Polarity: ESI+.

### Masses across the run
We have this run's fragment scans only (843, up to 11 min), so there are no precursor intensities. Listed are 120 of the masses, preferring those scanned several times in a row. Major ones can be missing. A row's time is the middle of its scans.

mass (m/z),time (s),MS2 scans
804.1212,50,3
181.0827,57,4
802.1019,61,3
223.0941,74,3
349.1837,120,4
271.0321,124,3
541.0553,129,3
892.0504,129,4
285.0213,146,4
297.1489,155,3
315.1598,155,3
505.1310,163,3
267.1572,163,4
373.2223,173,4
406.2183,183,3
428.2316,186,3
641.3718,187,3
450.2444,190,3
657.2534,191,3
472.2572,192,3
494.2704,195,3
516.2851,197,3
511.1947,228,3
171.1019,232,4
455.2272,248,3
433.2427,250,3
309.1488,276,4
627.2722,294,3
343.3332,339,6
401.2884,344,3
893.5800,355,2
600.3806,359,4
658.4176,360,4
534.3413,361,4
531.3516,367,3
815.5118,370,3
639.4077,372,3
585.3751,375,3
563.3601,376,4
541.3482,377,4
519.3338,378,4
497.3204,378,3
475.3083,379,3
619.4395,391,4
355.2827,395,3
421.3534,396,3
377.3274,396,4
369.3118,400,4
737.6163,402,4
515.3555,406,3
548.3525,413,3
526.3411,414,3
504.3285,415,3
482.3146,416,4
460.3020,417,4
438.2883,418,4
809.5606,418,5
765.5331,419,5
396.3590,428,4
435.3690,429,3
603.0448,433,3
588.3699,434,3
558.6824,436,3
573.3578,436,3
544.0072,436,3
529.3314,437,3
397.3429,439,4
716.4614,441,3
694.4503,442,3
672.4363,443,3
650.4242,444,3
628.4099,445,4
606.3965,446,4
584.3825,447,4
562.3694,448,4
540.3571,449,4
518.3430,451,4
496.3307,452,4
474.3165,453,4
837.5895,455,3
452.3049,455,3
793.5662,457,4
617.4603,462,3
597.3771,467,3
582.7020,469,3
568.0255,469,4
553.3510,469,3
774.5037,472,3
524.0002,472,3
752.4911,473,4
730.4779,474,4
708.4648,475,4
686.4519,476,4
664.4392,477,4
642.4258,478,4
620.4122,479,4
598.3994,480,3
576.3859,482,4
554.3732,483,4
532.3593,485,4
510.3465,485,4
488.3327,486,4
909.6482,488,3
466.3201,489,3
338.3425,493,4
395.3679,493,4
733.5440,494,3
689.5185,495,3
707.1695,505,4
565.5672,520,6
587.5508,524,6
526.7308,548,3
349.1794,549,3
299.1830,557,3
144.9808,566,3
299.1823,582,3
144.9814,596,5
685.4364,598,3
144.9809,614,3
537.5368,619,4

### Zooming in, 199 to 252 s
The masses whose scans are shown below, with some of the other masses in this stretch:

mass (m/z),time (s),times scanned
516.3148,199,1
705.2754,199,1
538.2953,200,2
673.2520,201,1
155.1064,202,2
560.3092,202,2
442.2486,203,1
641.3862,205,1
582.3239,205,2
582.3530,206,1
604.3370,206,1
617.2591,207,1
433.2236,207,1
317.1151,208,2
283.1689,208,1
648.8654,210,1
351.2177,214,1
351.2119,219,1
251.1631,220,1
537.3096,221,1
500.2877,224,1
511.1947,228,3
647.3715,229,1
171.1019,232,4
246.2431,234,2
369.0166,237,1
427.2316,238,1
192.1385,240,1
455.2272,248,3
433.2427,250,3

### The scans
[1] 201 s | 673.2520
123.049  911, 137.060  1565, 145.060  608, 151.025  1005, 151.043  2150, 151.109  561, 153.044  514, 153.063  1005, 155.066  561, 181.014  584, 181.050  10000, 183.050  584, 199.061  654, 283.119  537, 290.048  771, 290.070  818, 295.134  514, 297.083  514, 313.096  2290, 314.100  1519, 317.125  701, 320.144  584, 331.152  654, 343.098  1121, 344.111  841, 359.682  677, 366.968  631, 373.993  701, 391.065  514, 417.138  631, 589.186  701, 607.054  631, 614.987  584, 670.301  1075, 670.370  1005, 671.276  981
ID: C34H41O14+; most likely C34H40O14 as [M+H]+. No structure assigned. A better scan would help confirm this.
Annotated peaks: 137.060 C8H9O2+; 181.050 C9H9O4+; 183.050 C5H11O7+; 314.100 C14H18O8+•; 331.152 C19H23O5+; 391.065 C18H15O10+; 417.138 C18H25O11+

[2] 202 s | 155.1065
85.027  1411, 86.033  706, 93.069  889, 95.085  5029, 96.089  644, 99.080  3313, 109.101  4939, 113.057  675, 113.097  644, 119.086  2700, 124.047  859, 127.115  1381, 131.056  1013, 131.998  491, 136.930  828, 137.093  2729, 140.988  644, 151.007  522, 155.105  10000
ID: C9H15O2+; most likely C9H14O2 as [M+H]+. No structure assigned. Class: Lactones. A better scan would help confirm this.
Annotated peaks: 93.069 C7H9+ (loss of C2H6O2); 95.085 C7H11+ (loss of C2H4O2); 99.080 C6H11O+ (loss of C3H4O); 109.101 C8H13+ (loss of CH2O2); 113.097 C7H13O+ (loss of C2H2O); 119.086 C9H11+ (loss of 2 H2O); 155.105 C9H15O2+ precursor
Candidates for C9H14O2 [M+H]+, with the chance of each: Octahydrocoumarin, trans-(-)-, O=C1CCC2CCCCC2O1 (0.30); 5-pent-1-enyloxolan-2-one, CCCC=CC1CCC(=O)O1 (0.16); 5-(3-methylbut-1-enyl)oxolan-2-one, CC(C)C=CC1CCC(=O)O1 (0.04); 5-(2,2-dimethylcyclopropyl)oxolan-2-one, CC1(C)CC1C1CCC(=O)O1 (0.03); none of these (0.47)

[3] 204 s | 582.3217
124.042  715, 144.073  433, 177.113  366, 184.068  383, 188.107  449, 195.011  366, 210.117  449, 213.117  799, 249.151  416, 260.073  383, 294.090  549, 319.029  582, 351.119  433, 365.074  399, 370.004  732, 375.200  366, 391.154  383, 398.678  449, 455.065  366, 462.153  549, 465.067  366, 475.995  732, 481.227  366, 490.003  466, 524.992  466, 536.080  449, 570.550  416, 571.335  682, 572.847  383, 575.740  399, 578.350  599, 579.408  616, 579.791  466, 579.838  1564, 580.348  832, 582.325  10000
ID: Tentative composition C28H49NNaO10+. Another ion of the same compound would help confirm this.

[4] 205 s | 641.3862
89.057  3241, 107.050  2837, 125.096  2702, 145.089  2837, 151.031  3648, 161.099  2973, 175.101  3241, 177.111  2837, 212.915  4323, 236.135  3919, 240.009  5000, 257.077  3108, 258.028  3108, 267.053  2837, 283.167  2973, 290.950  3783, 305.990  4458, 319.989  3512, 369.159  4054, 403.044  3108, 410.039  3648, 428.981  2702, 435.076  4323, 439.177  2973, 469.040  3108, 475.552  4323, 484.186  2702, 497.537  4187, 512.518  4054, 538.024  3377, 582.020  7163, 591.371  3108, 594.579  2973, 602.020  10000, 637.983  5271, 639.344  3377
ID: Tentative composition C34H57O11+. A better scan would help confirm this. Some main peaks are unassigned, so the spectrum may be mixed.

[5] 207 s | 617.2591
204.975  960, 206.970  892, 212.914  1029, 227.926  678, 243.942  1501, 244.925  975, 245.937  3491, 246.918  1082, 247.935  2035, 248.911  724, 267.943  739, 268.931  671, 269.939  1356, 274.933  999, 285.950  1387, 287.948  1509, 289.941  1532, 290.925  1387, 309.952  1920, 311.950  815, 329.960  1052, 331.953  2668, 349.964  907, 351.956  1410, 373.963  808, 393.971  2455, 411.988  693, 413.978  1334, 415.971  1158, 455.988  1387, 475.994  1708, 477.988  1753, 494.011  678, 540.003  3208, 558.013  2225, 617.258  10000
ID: Tentative composition C30H42NaO12+. A better scan would help confirm this. Some main peaks are unassigned, so the spectrum may be mixed.

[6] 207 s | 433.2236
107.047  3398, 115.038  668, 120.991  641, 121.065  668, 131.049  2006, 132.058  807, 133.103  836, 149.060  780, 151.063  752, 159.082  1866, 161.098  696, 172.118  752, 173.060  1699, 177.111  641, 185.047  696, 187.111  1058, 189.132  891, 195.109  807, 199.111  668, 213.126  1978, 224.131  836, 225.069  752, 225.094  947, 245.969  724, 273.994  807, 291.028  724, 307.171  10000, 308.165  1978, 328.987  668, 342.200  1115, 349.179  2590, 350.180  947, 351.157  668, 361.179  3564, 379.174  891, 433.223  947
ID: Tentative composition C24H33O7+. A better scan would help confirm this.

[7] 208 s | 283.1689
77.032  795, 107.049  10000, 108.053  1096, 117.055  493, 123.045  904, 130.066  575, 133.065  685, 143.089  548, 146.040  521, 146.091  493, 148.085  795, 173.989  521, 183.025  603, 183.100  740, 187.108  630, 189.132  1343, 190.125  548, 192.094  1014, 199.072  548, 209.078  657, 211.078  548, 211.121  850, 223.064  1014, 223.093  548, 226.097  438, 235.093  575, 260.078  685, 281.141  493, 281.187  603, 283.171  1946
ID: Tentative composition C19H23O2+.
Annotated peaks: 107.049 C7H7O+; 133.065 C9H9O+; 283.171 C19H23O2+ precursor

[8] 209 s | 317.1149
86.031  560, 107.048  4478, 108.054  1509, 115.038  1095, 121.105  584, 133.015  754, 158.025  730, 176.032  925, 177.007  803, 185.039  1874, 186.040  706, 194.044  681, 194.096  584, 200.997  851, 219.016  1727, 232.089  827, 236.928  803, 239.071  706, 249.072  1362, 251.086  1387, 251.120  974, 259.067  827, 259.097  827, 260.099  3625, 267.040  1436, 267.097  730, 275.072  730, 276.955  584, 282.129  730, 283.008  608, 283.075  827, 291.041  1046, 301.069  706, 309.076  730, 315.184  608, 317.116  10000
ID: Composition C19H18NaO3+; not identified further. Another ion of the same compound would help confirm this.

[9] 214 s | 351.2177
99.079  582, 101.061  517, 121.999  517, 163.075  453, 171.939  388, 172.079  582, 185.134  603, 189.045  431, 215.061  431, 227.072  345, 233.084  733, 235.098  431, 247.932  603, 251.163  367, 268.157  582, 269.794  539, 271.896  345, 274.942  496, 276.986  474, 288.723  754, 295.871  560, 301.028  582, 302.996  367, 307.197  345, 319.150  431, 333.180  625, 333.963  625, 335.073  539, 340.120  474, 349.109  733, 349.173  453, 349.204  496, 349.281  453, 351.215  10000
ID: Tentative composition C20H31O5+. A better scan would help confirm this.

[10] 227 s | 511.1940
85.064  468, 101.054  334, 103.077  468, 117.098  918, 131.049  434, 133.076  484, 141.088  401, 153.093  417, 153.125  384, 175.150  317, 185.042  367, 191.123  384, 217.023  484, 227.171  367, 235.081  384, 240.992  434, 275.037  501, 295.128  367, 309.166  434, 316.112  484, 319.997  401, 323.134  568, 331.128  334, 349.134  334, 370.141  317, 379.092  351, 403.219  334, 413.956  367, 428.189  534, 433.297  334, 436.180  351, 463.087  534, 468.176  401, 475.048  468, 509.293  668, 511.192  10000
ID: Tentative composition C26H32NaO9+. A better scan would help confirm this.

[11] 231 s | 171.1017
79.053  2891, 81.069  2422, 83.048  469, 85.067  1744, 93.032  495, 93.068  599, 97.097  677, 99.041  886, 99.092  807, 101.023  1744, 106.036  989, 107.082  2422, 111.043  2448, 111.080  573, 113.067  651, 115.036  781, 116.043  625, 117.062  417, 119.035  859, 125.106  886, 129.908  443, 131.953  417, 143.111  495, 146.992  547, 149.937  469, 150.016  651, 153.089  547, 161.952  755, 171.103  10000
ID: Neutral losses: C2H4O2 to 111.080. By mass alone: 111.080 C7H11O+, 101.023 C4H5O3+, 99.092 C5H11N2+, 81.069 C6H9+. No confident formula. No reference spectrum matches.

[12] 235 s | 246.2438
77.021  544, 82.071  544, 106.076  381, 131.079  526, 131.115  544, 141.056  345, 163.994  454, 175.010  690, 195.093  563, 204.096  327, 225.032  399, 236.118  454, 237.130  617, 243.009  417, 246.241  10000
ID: Tentative composition C14H32NO2+. A better scan would help confirm this.

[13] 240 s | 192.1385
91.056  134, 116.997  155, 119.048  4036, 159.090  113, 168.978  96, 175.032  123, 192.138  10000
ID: Composition C12H18NO+; not identified further. Class: Benzene and substituted derivatives.
Annotated peaks: 119.048 C8H7O+ (loss of C4H11N); 192.138 C12H18NO+ precursor

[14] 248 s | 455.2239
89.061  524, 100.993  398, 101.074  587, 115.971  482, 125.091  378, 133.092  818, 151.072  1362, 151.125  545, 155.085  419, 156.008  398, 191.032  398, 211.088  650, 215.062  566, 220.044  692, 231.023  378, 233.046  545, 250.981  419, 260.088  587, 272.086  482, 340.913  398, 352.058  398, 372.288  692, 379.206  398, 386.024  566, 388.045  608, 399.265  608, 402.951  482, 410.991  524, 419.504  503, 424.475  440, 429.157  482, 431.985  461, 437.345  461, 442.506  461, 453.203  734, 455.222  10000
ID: Tentative composition C21H36NaO9+. A better scan would help confirm this.

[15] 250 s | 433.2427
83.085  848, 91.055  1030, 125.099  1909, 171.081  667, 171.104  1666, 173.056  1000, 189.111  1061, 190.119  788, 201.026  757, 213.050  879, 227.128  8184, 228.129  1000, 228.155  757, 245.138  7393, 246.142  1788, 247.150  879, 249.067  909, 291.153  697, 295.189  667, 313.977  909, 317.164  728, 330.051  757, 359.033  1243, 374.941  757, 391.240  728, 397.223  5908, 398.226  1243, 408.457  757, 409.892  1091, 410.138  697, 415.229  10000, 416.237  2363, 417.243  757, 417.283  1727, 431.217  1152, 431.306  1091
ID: Composition C21H37O9+; not identified further. A better scan would help confirm this.

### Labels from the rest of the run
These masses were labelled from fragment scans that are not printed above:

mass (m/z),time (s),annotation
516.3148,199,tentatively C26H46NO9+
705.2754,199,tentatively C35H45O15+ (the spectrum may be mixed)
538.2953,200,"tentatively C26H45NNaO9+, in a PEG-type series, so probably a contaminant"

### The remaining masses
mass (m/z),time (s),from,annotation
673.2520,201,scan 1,probably C34H40O14 [M+H]+
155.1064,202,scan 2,probably C9H14O2 [M+H]+
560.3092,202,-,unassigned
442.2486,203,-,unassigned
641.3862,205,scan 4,tentatively C34H57O11+ (the spectrum may be mixed)
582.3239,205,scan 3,tentatively C28H49NNaO10+
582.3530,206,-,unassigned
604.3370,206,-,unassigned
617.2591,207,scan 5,tentatively C30H42NaO12+ (the spectrum may be mixed)
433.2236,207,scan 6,tentatively C24H33O7+
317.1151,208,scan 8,probably C19H18NaO3+
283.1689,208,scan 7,tentatively C19H23O2+
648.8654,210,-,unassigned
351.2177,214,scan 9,tentatively C20H31O5+
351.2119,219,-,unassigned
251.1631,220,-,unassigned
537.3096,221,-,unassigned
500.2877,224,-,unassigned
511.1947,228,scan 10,tentatively C26H32NaO9+
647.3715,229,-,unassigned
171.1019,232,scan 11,unassigned
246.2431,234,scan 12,tentatively C14H32NO2+
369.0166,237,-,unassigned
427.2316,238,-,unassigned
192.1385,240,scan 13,C12H18NO+
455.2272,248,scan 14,tentatively C21H36NaO9+
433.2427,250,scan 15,probably C21H37O9+